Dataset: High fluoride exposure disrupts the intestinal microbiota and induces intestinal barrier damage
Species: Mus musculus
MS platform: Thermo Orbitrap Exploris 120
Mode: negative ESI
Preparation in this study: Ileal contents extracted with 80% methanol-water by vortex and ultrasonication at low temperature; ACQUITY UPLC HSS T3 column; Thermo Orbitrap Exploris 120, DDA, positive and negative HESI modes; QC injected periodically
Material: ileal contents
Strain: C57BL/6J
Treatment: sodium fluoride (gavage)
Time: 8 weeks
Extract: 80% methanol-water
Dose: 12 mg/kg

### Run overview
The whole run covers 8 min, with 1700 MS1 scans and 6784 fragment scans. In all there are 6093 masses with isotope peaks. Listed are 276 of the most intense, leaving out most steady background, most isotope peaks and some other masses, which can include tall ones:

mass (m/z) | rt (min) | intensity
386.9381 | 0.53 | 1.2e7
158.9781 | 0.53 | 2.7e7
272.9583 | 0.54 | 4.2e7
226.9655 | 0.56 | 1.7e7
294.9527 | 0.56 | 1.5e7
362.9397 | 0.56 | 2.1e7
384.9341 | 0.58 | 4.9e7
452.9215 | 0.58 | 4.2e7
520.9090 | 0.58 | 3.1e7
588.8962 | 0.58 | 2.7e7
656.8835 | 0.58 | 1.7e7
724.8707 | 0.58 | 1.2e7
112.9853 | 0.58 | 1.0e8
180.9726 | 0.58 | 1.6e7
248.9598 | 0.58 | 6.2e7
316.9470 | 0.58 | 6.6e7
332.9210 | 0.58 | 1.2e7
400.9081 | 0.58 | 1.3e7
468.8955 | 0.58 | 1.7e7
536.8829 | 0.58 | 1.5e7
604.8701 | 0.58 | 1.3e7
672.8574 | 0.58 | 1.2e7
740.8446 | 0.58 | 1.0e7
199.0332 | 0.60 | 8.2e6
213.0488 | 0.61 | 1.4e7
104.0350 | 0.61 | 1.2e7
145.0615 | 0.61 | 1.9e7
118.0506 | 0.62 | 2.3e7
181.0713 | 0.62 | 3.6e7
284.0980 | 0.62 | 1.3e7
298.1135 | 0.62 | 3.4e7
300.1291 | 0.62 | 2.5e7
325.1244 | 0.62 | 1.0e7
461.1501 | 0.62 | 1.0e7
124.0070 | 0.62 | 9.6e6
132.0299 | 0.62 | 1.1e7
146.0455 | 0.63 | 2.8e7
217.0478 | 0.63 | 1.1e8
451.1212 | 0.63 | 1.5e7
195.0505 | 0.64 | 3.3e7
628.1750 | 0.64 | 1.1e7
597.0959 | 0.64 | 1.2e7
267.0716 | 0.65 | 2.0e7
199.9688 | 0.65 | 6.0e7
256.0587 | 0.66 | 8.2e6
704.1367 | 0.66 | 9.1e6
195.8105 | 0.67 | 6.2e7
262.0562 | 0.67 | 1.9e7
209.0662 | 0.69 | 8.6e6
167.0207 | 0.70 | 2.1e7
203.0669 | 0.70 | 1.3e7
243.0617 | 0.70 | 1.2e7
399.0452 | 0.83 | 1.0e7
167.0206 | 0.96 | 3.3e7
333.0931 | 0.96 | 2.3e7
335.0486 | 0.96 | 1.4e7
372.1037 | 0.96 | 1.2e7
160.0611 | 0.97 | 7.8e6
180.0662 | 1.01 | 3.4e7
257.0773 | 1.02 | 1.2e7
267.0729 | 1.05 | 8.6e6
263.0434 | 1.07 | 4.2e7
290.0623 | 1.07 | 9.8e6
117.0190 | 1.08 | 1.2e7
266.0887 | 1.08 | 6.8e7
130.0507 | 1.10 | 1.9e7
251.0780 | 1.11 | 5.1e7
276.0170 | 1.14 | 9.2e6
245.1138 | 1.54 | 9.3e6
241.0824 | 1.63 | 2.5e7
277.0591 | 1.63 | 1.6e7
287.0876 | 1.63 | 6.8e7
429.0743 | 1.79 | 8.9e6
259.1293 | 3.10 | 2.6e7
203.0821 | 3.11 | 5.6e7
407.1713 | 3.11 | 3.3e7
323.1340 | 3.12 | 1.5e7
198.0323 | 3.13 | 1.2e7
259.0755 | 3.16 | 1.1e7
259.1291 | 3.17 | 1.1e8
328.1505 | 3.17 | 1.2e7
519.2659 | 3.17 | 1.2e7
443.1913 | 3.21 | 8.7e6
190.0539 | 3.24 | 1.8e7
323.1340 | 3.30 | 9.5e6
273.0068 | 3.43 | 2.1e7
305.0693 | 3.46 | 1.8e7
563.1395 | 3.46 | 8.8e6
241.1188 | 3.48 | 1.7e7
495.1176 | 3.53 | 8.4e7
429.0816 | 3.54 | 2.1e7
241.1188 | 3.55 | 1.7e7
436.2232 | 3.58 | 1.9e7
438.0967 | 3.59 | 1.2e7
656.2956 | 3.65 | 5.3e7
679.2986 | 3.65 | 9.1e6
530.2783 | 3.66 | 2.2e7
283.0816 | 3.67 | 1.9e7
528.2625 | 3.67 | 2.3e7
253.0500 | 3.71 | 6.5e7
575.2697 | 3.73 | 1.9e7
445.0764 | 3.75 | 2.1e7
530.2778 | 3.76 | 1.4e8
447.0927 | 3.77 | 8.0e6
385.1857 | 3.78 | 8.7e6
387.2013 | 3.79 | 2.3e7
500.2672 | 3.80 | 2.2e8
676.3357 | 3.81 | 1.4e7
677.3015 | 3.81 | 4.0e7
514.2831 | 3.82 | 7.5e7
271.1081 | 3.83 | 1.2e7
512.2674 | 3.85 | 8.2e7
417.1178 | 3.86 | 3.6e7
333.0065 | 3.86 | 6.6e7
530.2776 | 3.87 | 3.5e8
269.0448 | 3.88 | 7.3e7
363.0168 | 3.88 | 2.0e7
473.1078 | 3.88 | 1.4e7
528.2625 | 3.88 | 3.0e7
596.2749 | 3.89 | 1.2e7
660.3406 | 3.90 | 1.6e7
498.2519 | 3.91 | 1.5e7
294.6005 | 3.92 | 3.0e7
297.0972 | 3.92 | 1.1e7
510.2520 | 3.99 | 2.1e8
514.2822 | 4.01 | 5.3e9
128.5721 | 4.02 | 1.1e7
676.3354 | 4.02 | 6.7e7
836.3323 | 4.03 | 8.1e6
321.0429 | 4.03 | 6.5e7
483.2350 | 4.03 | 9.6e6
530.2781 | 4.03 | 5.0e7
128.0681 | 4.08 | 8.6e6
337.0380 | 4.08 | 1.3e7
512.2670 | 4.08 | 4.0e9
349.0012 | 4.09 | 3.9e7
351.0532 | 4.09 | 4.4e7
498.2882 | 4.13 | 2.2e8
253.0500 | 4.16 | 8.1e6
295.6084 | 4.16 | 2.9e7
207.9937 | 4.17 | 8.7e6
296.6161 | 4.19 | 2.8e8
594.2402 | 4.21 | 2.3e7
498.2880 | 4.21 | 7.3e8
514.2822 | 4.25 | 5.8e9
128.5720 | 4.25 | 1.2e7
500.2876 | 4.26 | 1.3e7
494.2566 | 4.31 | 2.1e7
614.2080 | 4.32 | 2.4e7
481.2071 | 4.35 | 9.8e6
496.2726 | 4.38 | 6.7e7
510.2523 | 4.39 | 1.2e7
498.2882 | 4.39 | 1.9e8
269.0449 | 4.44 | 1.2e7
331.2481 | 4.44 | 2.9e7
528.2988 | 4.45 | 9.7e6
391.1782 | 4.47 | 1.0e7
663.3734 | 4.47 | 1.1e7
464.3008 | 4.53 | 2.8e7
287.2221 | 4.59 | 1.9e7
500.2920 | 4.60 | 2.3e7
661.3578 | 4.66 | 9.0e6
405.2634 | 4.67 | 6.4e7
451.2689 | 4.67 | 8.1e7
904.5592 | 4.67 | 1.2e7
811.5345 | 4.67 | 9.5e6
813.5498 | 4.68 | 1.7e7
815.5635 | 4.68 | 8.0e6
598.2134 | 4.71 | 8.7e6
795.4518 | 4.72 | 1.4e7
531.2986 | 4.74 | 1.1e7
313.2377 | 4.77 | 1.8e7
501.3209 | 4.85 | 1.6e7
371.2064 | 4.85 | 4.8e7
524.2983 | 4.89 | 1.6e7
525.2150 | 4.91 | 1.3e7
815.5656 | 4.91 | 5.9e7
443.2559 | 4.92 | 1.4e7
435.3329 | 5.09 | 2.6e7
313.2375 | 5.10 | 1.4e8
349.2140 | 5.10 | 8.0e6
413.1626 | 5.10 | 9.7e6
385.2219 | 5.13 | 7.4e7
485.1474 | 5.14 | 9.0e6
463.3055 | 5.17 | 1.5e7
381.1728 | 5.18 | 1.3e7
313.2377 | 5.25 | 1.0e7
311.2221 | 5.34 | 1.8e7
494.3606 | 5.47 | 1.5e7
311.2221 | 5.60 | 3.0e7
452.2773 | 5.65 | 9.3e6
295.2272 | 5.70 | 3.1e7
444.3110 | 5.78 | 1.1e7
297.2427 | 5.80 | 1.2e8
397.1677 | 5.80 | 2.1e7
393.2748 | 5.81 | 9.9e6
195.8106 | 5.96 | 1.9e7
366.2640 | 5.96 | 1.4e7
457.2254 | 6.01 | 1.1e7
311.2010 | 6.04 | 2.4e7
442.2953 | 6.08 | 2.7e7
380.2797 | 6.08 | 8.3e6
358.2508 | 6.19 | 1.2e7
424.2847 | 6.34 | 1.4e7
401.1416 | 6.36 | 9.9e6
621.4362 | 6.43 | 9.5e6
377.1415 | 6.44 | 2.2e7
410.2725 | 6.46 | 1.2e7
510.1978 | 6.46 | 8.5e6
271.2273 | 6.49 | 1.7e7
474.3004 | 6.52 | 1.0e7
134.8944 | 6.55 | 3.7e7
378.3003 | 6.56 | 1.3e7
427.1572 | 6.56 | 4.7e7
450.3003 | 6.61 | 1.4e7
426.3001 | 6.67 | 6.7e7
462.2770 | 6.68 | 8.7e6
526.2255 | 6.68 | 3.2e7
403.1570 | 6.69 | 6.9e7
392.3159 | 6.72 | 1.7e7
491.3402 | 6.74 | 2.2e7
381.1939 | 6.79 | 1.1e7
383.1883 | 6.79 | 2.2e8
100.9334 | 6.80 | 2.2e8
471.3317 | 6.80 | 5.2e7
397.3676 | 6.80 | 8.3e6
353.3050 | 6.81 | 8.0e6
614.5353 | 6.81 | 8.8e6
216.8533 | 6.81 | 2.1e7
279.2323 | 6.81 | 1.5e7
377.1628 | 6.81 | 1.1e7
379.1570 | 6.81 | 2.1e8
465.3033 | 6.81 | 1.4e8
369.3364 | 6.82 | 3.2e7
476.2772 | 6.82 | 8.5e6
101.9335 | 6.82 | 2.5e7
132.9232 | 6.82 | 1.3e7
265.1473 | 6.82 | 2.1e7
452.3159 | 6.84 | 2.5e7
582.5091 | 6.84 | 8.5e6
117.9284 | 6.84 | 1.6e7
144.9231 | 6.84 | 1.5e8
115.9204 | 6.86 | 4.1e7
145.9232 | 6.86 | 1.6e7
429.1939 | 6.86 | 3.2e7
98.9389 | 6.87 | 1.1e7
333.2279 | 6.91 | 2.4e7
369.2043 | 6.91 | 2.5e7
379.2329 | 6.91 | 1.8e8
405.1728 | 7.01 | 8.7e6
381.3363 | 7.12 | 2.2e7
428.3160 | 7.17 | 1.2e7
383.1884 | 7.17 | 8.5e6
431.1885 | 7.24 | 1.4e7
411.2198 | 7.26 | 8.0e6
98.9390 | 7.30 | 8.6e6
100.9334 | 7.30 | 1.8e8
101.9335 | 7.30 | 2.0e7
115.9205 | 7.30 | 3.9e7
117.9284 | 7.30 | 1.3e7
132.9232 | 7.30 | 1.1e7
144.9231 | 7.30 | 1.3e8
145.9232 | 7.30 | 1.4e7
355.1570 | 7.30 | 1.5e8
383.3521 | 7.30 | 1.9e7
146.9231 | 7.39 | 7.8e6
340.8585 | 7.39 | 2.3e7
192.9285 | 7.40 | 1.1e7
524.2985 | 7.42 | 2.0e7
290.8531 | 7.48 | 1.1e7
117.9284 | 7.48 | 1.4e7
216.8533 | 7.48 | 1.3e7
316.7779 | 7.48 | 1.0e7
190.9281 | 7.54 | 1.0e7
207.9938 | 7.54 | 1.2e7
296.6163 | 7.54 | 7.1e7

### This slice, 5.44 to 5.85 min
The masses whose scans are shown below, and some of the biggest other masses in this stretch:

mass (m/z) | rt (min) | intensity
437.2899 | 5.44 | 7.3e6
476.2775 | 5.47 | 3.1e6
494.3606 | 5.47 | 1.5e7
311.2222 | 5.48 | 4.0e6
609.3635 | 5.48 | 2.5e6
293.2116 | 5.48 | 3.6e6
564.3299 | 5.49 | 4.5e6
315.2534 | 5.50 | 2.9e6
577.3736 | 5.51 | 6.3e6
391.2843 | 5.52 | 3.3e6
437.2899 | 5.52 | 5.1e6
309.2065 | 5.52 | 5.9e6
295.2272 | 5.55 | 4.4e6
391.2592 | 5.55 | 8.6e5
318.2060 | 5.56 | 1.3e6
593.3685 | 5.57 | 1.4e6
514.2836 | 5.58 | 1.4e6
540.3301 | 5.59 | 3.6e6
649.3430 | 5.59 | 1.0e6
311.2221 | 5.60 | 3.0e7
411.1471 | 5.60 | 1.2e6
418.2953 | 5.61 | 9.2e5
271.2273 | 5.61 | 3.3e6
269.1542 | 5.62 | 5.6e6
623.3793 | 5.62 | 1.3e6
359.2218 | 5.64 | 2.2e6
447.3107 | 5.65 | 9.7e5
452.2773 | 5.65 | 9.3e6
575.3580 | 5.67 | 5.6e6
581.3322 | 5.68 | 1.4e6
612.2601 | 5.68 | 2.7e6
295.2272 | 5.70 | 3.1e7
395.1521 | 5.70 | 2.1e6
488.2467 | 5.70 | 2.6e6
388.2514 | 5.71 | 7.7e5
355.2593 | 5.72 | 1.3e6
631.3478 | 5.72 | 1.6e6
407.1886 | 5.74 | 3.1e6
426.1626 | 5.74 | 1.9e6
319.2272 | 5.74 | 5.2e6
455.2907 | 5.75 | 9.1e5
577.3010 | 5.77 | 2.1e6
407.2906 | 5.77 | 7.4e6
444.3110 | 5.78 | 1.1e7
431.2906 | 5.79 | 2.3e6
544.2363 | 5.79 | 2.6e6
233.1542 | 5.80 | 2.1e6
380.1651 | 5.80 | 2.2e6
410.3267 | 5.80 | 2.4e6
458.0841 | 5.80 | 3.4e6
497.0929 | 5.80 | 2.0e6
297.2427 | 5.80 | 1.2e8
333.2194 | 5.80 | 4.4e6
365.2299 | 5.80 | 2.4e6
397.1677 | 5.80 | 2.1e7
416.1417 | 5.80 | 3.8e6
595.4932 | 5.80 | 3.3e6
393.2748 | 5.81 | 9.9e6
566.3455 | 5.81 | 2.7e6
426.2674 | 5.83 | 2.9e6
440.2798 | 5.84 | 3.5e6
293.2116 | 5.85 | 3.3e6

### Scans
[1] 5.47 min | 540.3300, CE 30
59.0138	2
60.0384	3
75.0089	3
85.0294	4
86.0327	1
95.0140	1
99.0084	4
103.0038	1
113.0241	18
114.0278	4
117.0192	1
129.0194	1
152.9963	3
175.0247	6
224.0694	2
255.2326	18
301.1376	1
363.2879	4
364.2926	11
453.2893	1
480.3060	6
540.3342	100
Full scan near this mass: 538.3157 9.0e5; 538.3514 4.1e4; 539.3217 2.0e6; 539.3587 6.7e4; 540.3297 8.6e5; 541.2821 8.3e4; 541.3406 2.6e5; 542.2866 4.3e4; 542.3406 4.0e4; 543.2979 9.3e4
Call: Level 3: LPC 16:0 | C24H50NO7P | [M+HCOO]-. The spectrum gives chain length, not branching or attachment site.
Fragment ions:
  540.3342 C25H51NO9P- (precursor)
  255.2326 C16H31O2-
  224.0694 C7H15NO5P-
  175.0247 C6H7O6-
  152.9963 C3H6O5P-
  129.0194 C5H5O4-
  117.0192 C4H5O4-
  113.0241 C5H5O3-
  103.0038 C3H3O4-
  99.0084 C4H3O3-
  95.0140 C5H3O2-
  85.0294 C4H5O2-
  75.0089 C2H3O3-
  59.0138 C2H3O2-

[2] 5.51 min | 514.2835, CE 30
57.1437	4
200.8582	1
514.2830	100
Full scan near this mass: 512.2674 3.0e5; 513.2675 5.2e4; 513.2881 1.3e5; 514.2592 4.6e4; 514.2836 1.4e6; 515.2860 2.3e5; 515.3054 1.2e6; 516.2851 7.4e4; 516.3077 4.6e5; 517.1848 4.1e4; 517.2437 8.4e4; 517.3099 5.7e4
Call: Ion formula probably C26H44NO7S-. Possibly formed in the source.

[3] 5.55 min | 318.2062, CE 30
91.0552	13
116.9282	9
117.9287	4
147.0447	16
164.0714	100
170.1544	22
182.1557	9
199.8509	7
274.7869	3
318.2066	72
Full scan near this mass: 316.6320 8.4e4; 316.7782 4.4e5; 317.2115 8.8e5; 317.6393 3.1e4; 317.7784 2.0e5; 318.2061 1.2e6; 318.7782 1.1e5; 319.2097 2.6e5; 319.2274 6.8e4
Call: Phe-C10:0, CCCCCCCCCC(=O)NC(Cc1ccccc1)C(=O)O or a close isomer (C19H29NO3, [M-H]-). Likely class: Carboxylic acids and derivatives.
Fragment ions:
  318.2066 C19H28NO3- (precursor)
  170.1544 C10H20NO-
  164.0714 C9H10NO2-
  147.0447 C9H7O2-
  91.0552 C7H7-
Chance of each structure for C19H29NO3 [M-H]-:
  0.45 Phe-C10:0, CCCCCCCCCC(=O)NC(Cc1ccccc1)C(=O)O
  0.55 none of these

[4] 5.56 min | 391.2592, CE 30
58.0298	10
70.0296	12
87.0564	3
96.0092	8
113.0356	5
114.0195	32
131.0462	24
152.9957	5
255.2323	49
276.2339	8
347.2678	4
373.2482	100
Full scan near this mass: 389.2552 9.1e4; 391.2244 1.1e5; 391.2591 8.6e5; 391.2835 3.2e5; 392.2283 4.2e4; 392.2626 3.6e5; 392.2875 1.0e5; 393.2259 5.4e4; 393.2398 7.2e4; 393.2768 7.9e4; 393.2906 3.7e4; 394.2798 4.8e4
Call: Ion C22H35N2O4-, likely [M-H]- of C22H36N2O4; structure open. Likely class: Carboxylic acids and derivatives.
Fragment ions:
  373.2482 C22H33N2O3- (loss of H2O)
  255.2323 C16H31O2-
  131.0462 C4H7N2O3-
  114.0195 C4H4NO3-
  113.0356 C4H5N2O2-
  96.0092 C4H2NO2-
  70.0296 C3H4NO-
  58.0298 C2H4NO-

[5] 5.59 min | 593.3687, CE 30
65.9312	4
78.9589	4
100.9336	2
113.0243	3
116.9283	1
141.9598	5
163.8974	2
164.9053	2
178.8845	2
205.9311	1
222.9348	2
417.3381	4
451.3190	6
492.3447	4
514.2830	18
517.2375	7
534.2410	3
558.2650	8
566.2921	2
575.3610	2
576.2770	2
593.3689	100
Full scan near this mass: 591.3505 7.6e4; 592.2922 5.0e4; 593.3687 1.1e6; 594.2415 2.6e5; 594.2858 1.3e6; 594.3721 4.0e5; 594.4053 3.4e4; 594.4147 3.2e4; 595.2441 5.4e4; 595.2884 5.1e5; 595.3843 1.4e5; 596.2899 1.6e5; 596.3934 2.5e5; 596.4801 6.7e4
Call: Ion formula probably C33H53O9-.

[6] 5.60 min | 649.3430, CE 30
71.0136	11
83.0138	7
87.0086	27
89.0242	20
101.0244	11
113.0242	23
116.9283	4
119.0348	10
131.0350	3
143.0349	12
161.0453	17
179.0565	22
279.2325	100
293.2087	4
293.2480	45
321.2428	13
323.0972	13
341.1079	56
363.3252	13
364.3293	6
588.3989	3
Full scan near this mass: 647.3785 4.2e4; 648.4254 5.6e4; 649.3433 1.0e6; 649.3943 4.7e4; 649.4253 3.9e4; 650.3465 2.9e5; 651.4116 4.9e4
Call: Tentatively CCCCCC=CCC=CCCCCCCCC(=O)OCC1OC(OC2OC(CO)C(O)C(O)C2O)C(O)C(O)C1O or a related isomer (C30H52O12, [M+HCOO]-).
Fragment ions:
  363.3252 C24H43O2-
  341.1079 C12H21O11-
  323.0972 C12H19O10-
  321.2428 C20H33O3-
  293.2480 C19H33O2-
  279.2325 C18H31O2-
  179.0565 C6H11O6-
  161.0453 C6H9O5-
  143.0349 C6H7O4-
  119.0348 C4H7O4-
  113.0242 C5H5O3-
  101.0244 C4H5O3-
  89.0242 C3H5O3-
  87.0086 C3H3O3-
  83.0138 C4H3O2-
  71.0136 C3H3O2-
Chance of each structure for C30H52O12 [M+HCOO]-:
  0.11 CCCCCC=CCC=CCCCCCCCC(=O)OCC1OC(OC2OC(CO)C(O)C(O)C2O)C(O)C(O)C1O
  0.10 CCCCCC=CCC=CCCCCCCCC(=O)OCC1OC(OC2(CO)OC(CO)C(O)C2O)C(O)C(O)C1O
  0.05 CCCCCC=CCC=CCCCCCCCC(=O)OCC1(OC2OC(CO)C(O)C(O)C2O)OC(CO)C(O)C1O
  0.74 none of these

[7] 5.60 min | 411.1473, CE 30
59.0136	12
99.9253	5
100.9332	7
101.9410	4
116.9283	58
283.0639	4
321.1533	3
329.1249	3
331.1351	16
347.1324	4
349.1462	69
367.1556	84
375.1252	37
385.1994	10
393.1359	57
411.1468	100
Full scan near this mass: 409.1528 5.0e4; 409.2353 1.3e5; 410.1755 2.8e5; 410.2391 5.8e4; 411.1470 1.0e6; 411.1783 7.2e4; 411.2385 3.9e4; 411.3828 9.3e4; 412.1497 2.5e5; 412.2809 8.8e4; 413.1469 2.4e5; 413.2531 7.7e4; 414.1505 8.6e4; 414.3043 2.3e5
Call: Precursor loses H2O to 393.1359, 2 H2O to 375.1252.

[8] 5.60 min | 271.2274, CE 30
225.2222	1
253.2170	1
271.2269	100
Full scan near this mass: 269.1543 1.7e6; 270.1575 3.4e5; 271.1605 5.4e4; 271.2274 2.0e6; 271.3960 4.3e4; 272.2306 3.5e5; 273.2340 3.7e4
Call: Ion formula C16H31O3-; adduct and structure open. Likely class: Fatty Acyls.
Fragment ions:
  271.2269 C16H31O3- (precursor)
  253.2170 C16H29O2- (loss of H2O)
  225.2222 C15H29O- (loss of CH2O2)

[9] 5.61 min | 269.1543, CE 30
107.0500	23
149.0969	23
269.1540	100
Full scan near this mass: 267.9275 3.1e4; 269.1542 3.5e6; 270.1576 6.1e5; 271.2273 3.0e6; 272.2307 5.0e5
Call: Ion C18H21O2-, likely [M-H]- of C18H22O2; structure open. Likely class: Benzene and substituted derivatives.
Fragment ions:
  269.1540 C18H21O2- (precursor)
  149.0969 C10H13O-
  107.0500 C7H7O-

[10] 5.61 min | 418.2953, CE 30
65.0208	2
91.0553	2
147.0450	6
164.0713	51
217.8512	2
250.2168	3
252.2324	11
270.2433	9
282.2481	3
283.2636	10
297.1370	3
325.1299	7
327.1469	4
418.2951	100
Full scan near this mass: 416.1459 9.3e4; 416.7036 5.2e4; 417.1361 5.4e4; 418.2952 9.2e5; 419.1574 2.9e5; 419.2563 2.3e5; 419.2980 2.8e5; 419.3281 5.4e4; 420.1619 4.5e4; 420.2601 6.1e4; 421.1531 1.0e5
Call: Ion C25H40NO4-, likely [M-H]- of C25H41NO4; structure open. Likely class: Carboxylic acids and derivatives.
Fragment ions:
  418.2951 C25H40NO4- (precursor)
  283.2636 C18H35O2-
  270.2433 C16H32NO2-
  252.2324 C16H30NO-
  250.2168 C16H28NO-
  164.0713 C9H10NO2-
  147.0450 C9H7O2-

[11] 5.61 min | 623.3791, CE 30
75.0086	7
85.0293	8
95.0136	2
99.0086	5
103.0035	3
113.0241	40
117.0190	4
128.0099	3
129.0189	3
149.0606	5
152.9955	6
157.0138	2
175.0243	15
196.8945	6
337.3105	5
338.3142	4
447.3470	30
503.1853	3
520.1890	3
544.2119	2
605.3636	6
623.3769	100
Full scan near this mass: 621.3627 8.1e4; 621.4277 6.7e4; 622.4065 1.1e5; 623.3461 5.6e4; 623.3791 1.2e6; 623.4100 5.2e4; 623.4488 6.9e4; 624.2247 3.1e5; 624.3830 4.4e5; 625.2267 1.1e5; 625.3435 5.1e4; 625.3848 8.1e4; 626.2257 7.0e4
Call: Ion formula C34H55O10-; adduct and structure open.
Fragment ions:
  623.3769 C34H55O10- (precursor)
  447.3470 C28H47O4-
  337.3105 C22H41O2-
  175.0243 C6H7O6-
  157.0138 C6H5O5-
  149.0606 C9H9O2-
  129.0189 C5H5O4-
  117.0190 C4H5O4-
  113.0241 C5H5O3-
  103.0035 C3H3O4-
  99.0086 C4H3O3-
  95.0136 C5H3O2-
  85.0293 C4H5O2-
  75.0086 C2H3O3-

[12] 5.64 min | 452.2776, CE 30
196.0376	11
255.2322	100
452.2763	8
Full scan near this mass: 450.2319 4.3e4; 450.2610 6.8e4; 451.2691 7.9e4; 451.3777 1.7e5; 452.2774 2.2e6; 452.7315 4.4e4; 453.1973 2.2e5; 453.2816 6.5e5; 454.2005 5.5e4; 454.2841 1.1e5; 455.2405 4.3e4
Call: Lipid: LPE 16:0 (C21H44NO7P, [M-H]-). The spectrum gives chain length, not branching or attachment site.
Fragment ions:
  452.2763 C21H43NO7P- (precursor)
  255.2322 C16H31O2-
  196.0376 C5H11NO5P-

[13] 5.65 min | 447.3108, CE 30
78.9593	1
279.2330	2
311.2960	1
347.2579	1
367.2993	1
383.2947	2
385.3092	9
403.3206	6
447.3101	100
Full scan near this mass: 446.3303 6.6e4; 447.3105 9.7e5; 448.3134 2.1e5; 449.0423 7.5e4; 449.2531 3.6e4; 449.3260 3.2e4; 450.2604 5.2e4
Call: Ion C27H43O5-, likely [M-H]- of C27H44O5; structure open. Likely class: Steroids and steroid derivatives.
Fragment ions:
  447.3101 C27H43O5- (precursor)
  403.3206 C26H43O3- (loss of CO2)
  385.3092 C26H41O2- (loss of CH2O3)
  383.2947 C26H39O2- (loss of CH2O2 + H2O)
  367.2993 C26H39O- (loss of CH4O4)
  347.2579 C22H35O3-
  279.2330 C18H31O2-
Chance of each structure for C27H44O5 [M-H]-:
  0.08 CC(=CCCC(C)C1CCC2C3C(O)CC4CC(O)CCC4(C)C3CC(O)C12C)C(=O)O
  0.08 Paniculogenin, CC1COC2(OC3CC4C5CC(O)C6CC(O)CCC6(C)C5CCC4(C)C3C2C)C(O)C1
  0.84 none of these

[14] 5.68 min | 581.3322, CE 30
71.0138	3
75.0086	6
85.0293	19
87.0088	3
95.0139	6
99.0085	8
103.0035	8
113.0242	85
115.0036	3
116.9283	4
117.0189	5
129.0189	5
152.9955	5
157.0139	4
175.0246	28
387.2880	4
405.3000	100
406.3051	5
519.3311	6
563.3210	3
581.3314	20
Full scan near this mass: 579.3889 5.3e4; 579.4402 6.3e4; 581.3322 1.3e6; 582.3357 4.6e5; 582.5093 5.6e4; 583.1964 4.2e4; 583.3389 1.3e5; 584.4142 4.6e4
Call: Ion formula C31H49O10-; adduct and structure open.
Fragment ions:
  581.3314 C31H49O10- (precursor)
  519.3311 C30H47O7- (loss of CH2O3)
  405.3000 C25H41O4-
  175.0246 C6H7O6-
  157.0139 C6H5O5-
  129.0189 C5H5O4-
  117.0189 C4H5O4-
  113.0242 C5H5O3-
  103.0035 C3H3O4-
  99.0085 C4H3O3-
  95.0139 C5H3O2-
  85.0293 C4H5O2-
  75.0086 C2H3O3-

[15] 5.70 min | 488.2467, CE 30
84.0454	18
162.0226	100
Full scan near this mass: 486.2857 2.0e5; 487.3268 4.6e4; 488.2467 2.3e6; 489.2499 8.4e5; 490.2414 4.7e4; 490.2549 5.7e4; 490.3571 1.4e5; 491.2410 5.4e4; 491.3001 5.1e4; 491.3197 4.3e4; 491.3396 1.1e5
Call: Ion C27H38NO5S-, likely [M-H]- of C27H39NO5S; structure open.
Fragment ions:
  162.0226 C5H8NO3S-
  84.0454 C4H6NO-
Chance of each structure for C27H39NO5S [M-H]-:
  0.15 CCC=CCC=CCC=CCC=CCC=CCC=CC(CC(=O)O)SCC(NC(C)=O)C(=O)O (in silico)
  0.03 CCC=CCC=CCC=CCC=CCC=CC=CC(CCC(=O)O)SCC(NC(C)=O)C(=O)O (in silico)
  0.82 none of these

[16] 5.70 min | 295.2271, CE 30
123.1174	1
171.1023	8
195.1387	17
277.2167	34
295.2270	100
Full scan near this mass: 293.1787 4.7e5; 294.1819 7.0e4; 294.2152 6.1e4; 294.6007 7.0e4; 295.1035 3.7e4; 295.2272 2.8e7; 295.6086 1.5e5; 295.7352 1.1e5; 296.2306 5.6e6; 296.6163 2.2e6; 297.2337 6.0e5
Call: Ion formula C18H31O3-; adduct and structure open. Likely class: Fatty Acyls. Possibly formed in the source.
Fragment ions:
  295.2270 C18H31O3- (precursor)
  277.2167 C18H29O2- (loss of H2O)
  195.1387 C12H19O2-
  171.1023 C9H15O3-

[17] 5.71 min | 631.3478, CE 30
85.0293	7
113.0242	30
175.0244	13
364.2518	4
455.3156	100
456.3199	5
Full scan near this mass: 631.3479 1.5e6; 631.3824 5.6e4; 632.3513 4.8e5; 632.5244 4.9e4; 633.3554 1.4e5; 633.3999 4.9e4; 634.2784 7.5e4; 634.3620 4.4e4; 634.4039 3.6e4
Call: Ion C35H51O10-, likely [M-H]- of C35H52O10; structure open.
Fragment ions:
  455.3156 C29H43O4-
  175.0244 C6H7O6-
  113.0242 C5H5O3-
  85.0293 C4H5O2-

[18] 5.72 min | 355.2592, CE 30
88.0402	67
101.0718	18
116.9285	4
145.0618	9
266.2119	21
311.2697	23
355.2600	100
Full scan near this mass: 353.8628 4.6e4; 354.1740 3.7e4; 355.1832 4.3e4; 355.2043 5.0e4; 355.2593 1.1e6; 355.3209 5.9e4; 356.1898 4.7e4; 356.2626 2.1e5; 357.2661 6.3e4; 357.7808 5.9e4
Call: Ion formula C19H35N2O4-; adduct and structure open. Likely class: Carboxylic acids and derivatives.
Fragment ions:
  355.2600 C19H35N2O4- (precursor)
  311.2697 C18H35N2O2- (loss of CO2)
  266.2119 C16H28NO2- (loss of C3H7NO2)
  145.0618 C5H9N2O3-
  101.0718 C4H9N2O-
  88.0402 C3H6NO2-

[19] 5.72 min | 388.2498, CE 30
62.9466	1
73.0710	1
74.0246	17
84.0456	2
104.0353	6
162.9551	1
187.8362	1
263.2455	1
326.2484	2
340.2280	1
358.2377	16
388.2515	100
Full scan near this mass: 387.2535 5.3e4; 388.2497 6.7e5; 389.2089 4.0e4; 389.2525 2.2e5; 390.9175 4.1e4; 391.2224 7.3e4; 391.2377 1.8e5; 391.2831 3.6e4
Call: Unassigned.

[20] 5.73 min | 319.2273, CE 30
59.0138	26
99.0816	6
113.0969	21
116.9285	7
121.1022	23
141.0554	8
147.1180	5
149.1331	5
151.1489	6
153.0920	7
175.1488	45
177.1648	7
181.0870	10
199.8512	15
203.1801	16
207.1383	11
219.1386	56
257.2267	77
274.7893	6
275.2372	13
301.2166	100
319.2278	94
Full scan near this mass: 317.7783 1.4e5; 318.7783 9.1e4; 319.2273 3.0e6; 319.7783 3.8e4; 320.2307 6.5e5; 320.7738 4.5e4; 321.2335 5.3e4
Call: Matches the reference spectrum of FA 20:4;O: C20H32O3, ion [M-H]-. Only the carbons, unsaturation and extra oxygens of the chain are known. Class: fatty acid.
Fragment ions:
  319.2278 C20H31O3- (precursor)
  301.2166 C20H29O2- (loss of H2O)
  275.2372 C19H31O- (loss of CO2)
  257.2267 C19H29- (loss of CH2O3)
  219.1386 C14H19O2-
  203.1801 C15H23-
  177.1648 C13H21-
  175.1488 C13H19-
  151.1489 C11H19-
  149.1331 C11H17-
  147.1180 C11H15-
  121.1022 C9H13-
  113.0969 C7H13O-
  99.0816 C6H11O-
  59.0138 C2H3O2-

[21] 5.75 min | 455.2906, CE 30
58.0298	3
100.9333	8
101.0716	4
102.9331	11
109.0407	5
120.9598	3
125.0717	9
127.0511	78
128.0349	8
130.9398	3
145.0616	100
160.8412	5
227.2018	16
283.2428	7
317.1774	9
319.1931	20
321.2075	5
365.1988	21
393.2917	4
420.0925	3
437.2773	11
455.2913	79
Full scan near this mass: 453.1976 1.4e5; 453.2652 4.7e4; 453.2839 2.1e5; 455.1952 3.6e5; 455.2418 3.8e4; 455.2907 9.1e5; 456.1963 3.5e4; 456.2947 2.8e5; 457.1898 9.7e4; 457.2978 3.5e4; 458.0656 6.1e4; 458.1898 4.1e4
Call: Tentatively the lipid FA 22:6 amide of glutamine (C27H40N2O4, [M-H]-).
Fragment ions:
  455.2913 C27H39N2O4- (precursor)
  365.1988 C23H27NO3-•
  319.1931 C22H25NO-•
  283.2428 C21H31-
  227.2018 C14H27O2-
  145.0616 C5H9N2O3-
  128.0349 C5H6NO3-
  127.0511 C5H7N2O2-
  125.0717 C6H9N2O-
  109.0407 C5H5N2O-
  101.0716 C4H9N2O-

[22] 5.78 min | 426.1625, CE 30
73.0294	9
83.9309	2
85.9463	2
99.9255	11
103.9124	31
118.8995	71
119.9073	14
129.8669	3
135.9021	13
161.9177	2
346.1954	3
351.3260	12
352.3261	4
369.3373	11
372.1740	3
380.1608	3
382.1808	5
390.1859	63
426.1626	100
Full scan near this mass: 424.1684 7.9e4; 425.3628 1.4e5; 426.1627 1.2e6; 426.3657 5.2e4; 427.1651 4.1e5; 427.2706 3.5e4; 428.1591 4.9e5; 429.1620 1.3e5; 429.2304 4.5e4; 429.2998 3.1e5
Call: Precursor loses HCl to 390.1859.

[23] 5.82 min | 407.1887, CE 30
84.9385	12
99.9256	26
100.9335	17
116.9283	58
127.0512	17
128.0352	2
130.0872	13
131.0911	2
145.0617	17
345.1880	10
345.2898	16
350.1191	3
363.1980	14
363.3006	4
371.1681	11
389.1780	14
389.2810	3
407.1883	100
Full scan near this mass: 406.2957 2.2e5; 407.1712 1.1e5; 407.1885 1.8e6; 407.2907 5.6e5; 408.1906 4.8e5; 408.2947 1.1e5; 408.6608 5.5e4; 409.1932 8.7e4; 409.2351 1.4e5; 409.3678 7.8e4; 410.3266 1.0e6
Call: Precursor loses H2O to 389.1780, 2 H2O to 371.1681, CO2 to 363.1980.

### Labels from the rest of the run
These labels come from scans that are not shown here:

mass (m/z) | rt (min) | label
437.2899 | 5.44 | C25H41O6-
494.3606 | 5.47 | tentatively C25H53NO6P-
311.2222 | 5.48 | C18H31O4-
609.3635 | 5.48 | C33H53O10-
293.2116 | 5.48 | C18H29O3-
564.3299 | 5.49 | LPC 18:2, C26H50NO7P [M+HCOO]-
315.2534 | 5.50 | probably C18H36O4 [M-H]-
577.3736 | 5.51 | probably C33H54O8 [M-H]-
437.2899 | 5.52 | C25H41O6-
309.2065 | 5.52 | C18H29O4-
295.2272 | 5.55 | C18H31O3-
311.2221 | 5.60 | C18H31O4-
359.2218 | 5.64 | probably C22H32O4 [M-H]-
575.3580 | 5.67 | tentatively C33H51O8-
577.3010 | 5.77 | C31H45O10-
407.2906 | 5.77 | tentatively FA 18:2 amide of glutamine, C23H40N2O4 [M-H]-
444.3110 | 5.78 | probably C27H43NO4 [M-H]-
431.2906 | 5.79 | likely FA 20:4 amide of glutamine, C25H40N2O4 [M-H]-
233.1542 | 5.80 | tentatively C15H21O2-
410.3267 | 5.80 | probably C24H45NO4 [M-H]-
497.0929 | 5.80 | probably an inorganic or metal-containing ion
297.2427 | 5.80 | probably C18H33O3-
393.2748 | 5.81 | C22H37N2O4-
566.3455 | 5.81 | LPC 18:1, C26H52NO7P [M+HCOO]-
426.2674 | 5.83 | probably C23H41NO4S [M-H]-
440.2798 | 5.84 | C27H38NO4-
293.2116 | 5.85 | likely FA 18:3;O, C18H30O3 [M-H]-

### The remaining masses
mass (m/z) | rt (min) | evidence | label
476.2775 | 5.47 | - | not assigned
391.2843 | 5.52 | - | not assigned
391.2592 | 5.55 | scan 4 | probably C22H36N2O4 [M-H]-
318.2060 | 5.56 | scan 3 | Phe-C10:0 or an isomer, C19H29NO3 [M-H]-
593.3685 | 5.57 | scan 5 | tentatively C33H53O9-
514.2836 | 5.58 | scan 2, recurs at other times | tentatively C26H44NO7S- (perhaps background, or a peak's tail)
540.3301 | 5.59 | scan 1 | LPC 16:0, C24H50NO7P [M+HCOO]-
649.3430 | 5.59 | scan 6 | tentatively CCCCCC=CCC=CCCCCCCCC(=O)OCC1OC(OC2OC(CO)C(O)C(O)C2O)C(O)C(O)C1O or an isomer, C30H52O12 [M+HCOO]-
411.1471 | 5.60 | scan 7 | not assigned
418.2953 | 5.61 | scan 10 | probably C25H41NO4 [M-H]-
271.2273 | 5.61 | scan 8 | C16H31O3-
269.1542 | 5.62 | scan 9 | probably C18H22O2 [M-H]-
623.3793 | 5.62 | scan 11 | C34H55O10-
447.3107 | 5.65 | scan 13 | probably C27H44O5 [M-H]-
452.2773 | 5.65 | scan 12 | LPE 16:0, C21H44NO7P [M-H]-
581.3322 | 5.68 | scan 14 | C31H49O10-
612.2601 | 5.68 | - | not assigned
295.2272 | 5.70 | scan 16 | C18H31O3-
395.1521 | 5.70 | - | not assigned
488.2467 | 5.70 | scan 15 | probably C27H39NO5S [M-H]-
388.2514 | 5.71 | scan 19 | not assigned
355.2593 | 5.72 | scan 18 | C19H35N2O4-
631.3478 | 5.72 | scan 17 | probably C35H52O10 [M-H]-
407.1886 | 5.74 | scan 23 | not assigned
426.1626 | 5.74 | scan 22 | not assigned
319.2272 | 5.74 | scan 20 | putatively FA 20:4;O, C20H32O3 [M-H]-
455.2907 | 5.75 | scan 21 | tentatively FA 22:6 amide of glutamine, C27H40N2O4 [M-H]-
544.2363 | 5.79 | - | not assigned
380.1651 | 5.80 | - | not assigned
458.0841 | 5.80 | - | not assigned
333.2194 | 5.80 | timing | probably [M+Cl]- of the molecule that gives 297.2427 (C18H34O3)
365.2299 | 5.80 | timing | probably [M-H+HCOONa]- of the molecule that gives 297.2427 (C18H34O3)
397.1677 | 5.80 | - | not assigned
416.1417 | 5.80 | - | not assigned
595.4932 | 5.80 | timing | probably [2M-H]- of the molecule that gives 297.2427 (C18H34O3)

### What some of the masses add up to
- At 5.80 min, 4 masses probably come from one molecule, C18H34O3: 297.2427 [M-H]-, 333.2194 [M+Cl]-, 365.2299 [M-H+HCOONa]- and 595.4932 [2M-H]-.